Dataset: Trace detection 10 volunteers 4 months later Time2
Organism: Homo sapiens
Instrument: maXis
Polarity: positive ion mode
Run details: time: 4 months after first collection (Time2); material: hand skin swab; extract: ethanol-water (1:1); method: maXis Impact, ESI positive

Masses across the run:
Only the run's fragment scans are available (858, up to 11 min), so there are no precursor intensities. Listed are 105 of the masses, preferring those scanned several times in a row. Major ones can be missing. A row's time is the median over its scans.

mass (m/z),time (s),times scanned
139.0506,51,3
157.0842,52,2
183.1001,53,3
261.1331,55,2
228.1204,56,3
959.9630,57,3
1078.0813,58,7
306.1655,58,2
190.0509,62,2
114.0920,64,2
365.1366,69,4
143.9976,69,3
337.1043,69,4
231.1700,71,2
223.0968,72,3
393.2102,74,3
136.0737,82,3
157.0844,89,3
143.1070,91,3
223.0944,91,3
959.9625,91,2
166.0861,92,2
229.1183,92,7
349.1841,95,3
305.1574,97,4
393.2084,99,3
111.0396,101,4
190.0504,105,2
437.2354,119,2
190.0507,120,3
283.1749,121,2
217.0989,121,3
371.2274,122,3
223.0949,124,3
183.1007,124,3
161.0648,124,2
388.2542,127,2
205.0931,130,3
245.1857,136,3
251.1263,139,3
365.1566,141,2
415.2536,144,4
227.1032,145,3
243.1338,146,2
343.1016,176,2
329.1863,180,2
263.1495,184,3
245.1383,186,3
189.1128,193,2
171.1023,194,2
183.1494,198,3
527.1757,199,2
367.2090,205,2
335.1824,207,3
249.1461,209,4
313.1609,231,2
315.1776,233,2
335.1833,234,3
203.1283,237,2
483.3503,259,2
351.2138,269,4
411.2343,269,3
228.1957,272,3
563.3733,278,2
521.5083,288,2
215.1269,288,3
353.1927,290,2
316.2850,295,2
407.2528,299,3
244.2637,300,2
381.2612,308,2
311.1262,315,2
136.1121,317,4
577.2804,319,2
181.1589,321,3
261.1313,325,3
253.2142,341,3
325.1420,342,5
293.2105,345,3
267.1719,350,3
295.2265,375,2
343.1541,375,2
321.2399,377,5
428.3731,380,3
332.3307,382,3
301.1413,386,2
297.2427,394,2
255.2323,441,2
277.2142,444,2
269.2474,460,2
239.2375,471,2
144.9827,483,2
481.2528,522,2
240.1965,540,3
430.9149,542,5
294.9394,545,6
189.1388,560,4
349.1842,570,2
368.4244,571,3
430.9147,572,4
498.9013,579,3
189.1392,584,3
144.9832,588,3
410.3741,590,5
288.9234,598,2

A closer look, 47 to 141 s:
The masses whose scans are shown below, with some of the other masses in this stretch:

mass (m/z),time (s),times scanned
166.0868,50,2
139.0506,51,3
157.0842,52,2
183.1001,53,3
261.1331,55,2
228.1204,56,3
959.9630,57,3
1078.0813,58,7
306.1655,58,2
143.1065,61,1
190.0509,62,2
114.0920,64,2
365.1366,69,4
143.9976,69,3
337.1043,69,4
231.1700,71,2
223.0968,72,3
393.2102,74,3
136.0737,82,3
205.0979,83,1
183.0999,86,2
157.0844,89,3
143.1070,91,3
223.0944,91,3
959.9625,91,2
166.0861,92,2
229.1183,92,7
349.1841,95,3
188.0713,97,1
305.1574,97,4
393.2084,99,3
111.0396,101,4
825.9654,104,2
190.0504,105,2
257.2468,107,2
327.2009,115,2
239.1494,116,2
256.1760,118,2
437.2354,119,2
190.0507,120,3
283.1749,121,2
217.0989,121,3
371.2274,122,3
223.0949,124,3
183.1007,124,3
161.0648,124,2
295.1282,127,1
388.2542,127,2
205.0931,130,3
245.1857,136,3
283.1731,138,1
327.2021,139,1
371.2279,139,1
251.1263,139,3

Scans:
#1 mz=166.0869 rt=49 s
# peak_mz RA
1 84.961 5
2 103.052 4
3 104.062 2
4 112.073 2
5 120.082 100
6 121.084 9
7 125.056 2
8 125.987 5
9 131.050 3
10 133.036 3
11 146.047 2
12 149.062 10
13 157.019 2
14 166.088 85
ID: Ion formula C9H12NO2+; adduct and structure open. Estimated probability 0.99.
Structure candidates, most likely first:
  Cinnamic acid, O=C(O)C=Cc1ccccc1 as [M+NH4]+, p=0.25
  Phenylalanine, NC(Cc1ccccc1)C(=O)O as [M+H]+, p=0.09
  not listed, p=0.66
Assigned peaks:
  120.082: C8H10N+ (loss of CH2O2)
  166.088: precursor

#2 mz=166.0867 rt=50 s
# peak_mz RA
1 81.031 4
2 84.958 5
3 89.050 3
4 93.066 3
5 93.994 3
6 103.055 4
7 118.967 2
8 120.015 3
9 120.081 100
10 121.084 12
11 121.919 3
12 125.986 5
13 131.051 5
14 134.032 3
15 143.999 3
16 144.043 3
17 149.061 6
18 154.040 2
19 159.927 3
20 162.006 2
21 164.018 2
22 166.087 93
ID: Ion formula C9H12NO2+; adduct and structure open. Estimated probability 1.00.
Structure candidates, most likely first:
  Cinnamic acid, O=C(O)C=Cc1ccccc1 as [M+NH4]+, p=0.25
  Phenylalanine, NC(Cc1ccccc1)C(=O)O as [M+H]+, p=0.10
  not listed, p=0.65
Assigned peaks:
  103.055: C8H7+ (loss of CH5NO2)
  120.081: C8H10N+ (loss of CH2O2)
  149.061: C9H9O2+ (loss of NH3)
  166.087: precursor

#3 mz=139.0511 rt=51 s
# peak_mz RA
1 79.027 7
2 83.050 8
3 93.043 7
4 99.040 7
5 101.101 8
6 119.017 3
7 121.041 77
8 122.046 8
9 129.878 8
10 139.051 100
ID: Likely formula C6H6N2O2 ([M+H]+, ion C6H7N2O2+). Estimated probability 0.99.
Structure candidates for C6H6N2O2 [M+H]+, most likely first:
  Urocanic acid, O=C(O)C=Cc1cnc[nH]1, p=0.34
  2-aminonicotinic acid, Nc1ncccc1C(=O)O, p=0.07
  Nicoxamat, O=C(NO)c1cccnc1, p=0.04
  not listed, p=0.55
Assigned peaks:
  83.050: C5H7O+ (loss of CN2O)
  93.043: C5H5N2+ (loss of CH2O2)
  121.041: C6H5N2O+ (loss of H2O)
  139.051: precursor

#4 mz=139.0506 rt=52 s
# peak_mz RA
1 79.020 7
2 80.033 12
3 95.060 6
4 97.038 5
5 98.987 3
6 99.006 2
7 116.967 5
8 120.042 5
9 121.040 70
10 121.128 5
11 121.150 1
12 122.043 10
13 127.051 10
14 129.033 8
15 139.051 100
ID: Likely formula C6H6N2O2 ([M+H]+, ion C6H7N2O2+). Estimated probability 0.94.
Assigned peaks:
  95.060: C5H7N2+ (loss of CO2)
  97.038: C4H5N2O+ (loss of C2H2O)
  121.040: C6H5N2O+ (loss of H2O)
  139.051: precursor

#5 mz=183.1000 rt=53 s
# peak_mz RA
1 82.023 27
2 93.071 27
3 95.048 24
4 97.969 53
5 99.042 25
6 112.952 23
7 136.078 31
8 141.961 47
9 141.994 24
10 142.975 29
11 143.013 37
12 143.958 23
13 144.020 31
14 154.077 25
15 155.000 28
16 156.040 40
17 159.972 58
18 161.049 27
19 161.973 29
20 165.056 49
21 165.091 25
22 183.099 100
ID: Ion formula probably C10H15O3+. This scan alone may not settle the call. Much of the strong signal is not assigned to this ion.

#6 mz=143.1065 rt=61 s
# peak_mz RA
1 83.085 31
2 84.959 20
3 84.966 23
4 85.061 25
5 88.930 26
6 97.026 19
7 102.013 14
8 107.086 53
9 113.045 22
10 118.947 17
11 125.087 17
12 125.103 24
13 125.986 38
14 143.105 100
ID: Ion formula C8H15O2+; adduct and structure open.

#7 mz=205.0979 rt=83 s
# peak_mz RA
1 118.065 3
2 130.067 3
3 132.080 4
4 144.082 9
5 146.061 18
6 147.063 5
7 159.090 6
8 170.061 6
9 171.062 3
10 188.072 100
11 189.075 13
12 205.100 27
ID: [M+H]+ of C11H12N2O2, probably Tryptophan, NC(Cc1c[nH]c2ccccc12)C(=O)O. Estimated probability 0.81. Class: Indoles and derivatives.
Structure candidates for C11H12N2O2 [M+H]+, most likely first:
  Tryptophan, NC(Cc1c[nH]c2ccccc12)C(=O)O, p=0.81
  not listed, p=0.19
Assigned peaks:
  144.082: C10H10N+ (loss of CH3NO2)
  146.061: C9H8NO+ (loss of C2H5NO)
  159.090: C10H11N2+ tryptophan immonium
  170.061: C11H8NO+ (loss of H2O + NH3)
  188.072: C11H10NO2+ (loss of NH3)

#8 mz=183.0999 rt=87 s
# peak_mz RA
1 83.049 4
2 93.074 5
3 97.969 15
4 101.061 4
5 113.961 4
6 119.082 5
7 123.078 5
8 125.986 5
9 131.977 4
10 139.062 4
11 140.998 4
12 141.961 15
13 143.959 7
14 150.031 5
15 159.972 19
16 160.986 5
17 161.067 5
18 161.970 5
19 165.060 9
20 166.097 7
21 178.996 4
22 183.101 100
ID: Ion formula probably C10H15O3+. This spectrum alone may not be enough to confirm it.

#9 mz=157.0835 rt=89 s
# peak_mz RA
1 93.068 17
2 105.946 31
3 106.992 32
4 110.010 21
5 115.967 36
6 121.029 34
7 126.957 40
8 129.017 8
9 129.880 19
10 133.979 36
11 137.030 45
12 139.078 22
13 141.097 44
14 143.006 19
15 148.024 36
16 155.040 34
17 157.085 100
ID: Ion formula probably C8H13O3+. This scan alone may not settle the call. Much of the strong signal is not assigned to this ion.

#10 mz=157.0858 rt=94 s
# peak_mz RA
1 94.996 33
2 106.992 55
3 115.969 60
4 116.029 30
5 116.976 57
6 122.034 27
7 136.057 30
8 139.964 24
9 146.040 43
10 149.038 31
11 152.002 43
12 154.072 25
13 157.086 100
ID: Ion formula probably C8H13O3+. This scan alone may not settle the call. Much of the strong signal is not assigned to this ion.

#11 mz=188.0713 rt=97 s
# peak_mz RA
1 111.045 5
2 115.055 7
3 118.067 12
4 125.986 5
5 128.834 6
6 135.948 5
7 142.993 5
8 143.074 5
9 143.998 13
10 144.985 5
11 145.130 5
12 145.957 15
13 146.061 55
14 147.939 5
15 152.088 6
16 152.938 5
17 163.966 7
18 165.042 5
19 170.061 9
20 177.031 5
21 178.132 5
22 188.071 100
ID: Ion formula C11H10NO2+; adduct and structure open. Estimated probability 0.92.
Assigned peaks:
  111.045: C6H7O2+ (loss of C5H3N)
  115.055: C9H7+ (loss of C2H3NO2)
  146.061: C9H8NO+ (loss of C2H2O)
  170.061: C11H8NO+ (loss of H2O)
  188.071: precursor

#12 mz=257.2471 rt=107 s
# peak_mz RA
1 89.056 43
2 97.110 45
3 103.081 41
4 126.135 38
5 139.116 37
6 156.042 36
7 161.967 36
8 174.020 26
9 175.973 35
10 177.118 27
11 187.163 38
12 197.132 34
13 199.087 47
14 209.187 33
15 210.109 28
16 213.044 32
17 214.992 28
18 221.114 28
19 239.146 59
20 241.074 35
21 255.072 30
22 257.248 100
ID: Ion formula probably C16H33O2+. This scan alone may not settle the call. Much of the strong signal is not assigned to this ion.

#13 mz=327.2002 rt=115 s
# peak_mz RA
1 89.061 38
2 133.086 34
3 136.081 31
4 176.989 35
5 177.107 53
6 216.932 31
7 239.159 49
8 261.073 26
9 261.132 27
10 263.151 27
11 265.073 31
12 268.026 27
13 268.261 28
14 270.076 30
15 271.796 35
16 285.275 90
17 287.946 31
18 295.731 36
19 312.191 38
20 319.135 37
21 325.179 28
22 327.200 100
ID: Ion formula probably C14H31O8+. Much of the strong signal is not assigned to this ion.

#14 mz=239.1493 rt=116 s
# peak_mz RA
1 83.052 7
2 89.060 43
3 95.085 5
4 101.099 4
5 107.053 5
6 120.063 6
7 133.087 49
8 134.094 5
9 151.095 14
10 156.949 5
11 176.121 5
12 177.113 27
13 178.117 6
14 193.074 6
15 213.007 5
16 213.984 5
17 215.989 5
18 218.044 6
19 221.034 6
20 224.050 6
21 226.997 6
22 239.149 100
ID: Likely pentaethylene glycol, OCCOCCOCCOCCOCCO or a close isomer (C10H22O6, [M+H]+). Estimated probability 0.75.
Structure candidates for C10H22O6 [M+H]+, most likely first:
  pentaethylene glycol, OCCOCCOCCOCCOCCO, p=0.43
  not listed, p=0.57
Assigned peaks:
  89.060: C4H9O2+
  95.085: C7H11+
  133.087: C6H13O3+
  151.095: C6H15O4+ (loss of C4H8O2)
  177.113: C8H17O4+ (loss of C2H6O2)
  239.149: precursor

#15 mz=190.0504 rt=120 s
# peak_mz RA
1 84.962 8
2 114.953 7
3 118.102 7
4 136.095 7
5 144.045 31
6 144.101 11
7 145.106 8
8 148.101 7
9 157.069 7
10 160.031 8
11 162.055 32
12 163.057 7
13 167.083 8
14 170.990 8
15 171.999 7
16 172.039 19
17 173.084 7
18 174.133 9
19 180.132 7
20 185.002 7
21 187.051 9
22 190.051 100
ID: Ion formula C10H8NO3+; adduct and structure open.

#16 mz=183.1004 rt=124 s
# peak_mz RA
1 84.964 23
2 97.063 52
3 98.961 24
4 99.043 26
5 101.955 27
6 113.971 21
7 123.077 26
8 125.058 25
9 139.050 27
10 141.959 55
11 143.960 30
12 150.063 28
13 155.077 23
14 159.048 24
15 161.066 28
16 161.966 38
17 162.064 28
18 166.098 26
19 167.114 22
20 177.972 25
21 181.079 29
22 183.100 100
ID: Ion formula C10H15O3+; adduct and structure open. This scan alone may not settle the call. Much of the strong signal is not assigned to this ion.

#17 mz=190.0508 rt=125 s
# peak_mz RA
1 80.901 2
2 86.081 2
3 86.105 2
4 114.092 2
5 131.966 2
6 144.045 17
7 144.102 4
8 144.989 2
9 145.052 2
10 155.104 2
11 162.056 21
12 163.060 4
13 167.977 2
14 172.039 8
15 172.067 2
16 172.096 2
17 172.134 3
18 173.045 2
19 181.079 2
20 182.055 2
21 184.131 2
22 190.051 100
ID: Likely formula C10H7NO3 ([M+H]+, ion C10H8NO3+). Estimated probability 0.93.
Structure candidates for C10H7NO3 [M+H]+, most likely first:
  Kynurenic acid, O=C(O)c1cc(=O)c2ccccc2[nH]1, p=0.25
  8-hydroxy-2-quinolinecarboxylic acid, O=C(O)c1ccc2cccc(O)c2n1, p=0.05
  not listed, p=0.70
Assigned peaks:
  144.045: C9H6NO+ (loss of CH2O2)
  162.056: C9H8NO2+ (loss of CO)
  172.039: C10H6NO2+ (loss of H2O)
  190.051: precursor

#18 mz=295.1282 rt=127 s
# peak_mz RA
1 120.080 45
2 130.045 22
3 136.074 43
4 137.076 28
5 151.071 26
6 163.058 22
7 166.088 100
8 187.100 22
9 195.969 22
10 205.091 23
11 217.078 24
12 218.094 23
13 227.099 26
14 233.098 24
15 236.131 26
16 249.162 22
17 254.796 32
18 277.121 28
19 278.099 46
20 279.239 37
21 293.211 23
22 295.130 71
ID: Ion formula probably C14H19N2O5+. This scan alone may not settle the call. Much of the strong signal is not assigned to this ion.

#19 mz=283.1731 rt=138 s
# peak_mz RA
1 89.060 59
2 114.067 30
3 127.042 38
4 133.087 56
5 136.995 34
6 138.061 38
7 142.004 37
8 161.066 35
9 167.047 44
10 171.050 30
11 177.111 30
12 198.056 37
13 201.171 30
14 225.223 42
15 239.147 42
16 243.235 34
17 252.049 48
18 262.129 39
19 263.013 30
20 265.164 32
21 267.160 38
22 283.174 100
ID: Ion formula probably C12H27O7+. This scan alone may not settle the call.

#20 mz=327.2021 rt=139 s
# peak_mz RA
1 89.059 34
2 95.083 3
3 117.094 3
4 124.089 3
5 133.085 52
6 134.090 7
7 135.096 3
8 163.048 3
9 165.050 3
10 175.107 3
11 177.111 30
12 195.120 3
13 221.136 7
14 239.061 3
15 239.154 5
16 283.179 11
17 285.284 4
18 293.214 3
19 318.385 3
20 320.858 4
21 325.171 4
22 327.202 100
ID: Best structure, with high confidence: heptaethylene glycol, OCCOCCOCCOCCOCCOCCOCCO (C14H30O8, [M+H]+). Estimated probability 0.91. Class: Organooxygen compounds.
Structure candidates for C14H30O8 [M+H]+, most likely first:
  heptaethylene glycol, OCCOCCOCCOCCOCCOCCOCCO, p=0.91
  not listed, p=0.09
Assigned peaks:
  89.059: C4H9O2+ (*CCOCCO)
  133.085: C6H13O3+ (*CCOCCOCCO)
  177.111: C8H17O4+ (*CCOCCOCCOCCO)
  221.136: C10H21O5+ (*CCOCCOCCOCCOCCO)
  327.202: precursor

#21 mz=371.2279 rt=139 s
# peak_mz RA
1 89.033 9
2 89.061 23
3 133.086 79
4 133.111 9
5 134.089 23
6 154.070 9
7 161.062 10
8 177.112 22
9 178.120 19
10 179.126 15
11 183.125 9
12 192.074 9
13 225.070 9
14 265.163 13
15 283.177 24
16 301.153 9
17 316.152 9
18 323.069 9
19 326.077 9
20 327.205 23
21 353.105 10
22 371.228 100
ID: Ion formula C16H35O9+; adduct and structure open. Possibly formed in the source. Estimated probability 0.97.
Assigned peaks:
  89.061: C4H9O2+
  133.086: C6H13O3+
  177.112: C8H17O4+
  179.126: C8H19O4+
  265.163: C12H25O6+
  283.177: C12H27O7+ (loss of C4H8O2)
  371.228: precursor

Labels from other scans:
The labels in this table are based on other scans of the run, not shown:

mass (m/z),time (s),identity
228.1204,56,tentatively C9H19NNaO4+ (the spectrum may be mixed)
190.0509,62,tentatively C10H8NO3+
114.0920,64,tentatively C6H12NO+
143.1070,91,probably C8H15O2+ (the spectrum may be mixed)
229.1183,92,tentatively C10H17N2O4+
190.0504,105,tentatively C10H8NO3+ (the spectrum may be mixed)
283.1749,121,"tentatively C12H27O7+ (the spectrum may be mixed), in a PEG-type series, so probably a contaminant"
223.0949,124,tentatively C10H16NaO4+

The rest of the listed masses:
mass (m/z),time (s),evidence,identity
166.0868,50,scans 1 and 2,C9H12NO2+
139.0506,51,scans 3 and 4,probably C6H6N2O2 [M+H]+
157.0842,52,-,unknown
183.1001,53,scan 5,tentatively C10H15O3+ (the spectrum may be mixed)
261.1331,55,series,"likely a PEG-type polymer or detergent, one of a series with steps of C2H4O"
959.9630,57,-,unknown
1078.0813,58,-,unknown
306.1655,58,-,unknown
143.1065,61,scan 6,probably C8H15O2+
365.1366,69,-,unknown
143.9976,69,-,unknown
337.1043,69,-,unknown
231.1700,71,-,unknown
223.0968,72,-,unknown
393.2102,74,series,"likely a PEG-type polymer or detergent, one of a series with steps of C2H4O"
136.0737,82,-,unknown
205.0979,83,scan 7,"likely Tryptophan, C11H12N2O2 [M+H]+"
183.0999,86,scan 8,tentatively C10H15O3+
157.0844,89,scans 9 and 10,tentatively C8H13O3+ (the spectrum may be mixed)
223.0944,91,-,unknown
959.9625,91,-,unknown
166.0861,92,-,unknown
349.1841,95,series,"likely a PEG-type polymer or detergent, one of a series with steps of C2H4O"
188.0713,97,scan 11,C11H10NO2+
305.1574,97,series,"likely a PEG-type polymer or detergent, one of a series with steps of C2H4O"
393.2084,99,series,"likely a PEG-type polymer or detergent, one of a series with steps of C2H4O"
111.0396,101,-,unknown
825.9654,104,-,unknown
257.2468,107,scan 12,tentatively C16H33O2+ (the spectrum may be mixed)
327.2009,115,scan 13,"tentatively C14H31O8+ (the spectrum may be mixed), in a PEG-type series, so probably a contaminant"
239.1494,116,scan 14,"likely pentaethylene glycol or an isomer, C10H22O6 [M+H]+, usually a lab contaminant"
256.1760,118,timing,"probably [M+NH4]+ of the molecule that gives 239.1494 (likely pentaethylene glycol or an isomer), usually a lab contaminant"
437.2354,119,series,"likely a PEG-type polymer or detergent, one of a series with steps of C2H4O"
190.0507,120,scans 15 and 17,probably C10H7NO3 [M+H]+
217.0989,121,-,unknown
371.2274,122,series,"likely a PEG-type polymer or detergent, one of a series with steps of C2H4O"
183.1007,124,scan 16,probably C10H15O3+ (the spectrum may be mixed)
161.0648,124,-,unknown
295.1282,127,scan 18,tentatively C14H19N2O5+ (the spectrum may be mixed)
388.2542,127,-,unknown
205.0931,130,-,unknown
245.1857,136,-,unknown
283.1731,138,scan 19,tentatively C12H27O7+
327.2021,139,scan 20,"heptaethylene glycol, C14H30O8 [M+H]+, usually a lab contaminant"
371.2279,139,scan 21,"C16H35O9+, in a PEG-type series, so probably a contaminant"
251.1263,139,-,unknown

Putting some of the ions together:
- At 116 s, 2 masses probably come from one molecule, likely pentaethylene glycol or an isomer (C10H22O6), usually a lab contaminant: 239.1494 [M+H]+ and 256.1760 [M+NH4]+.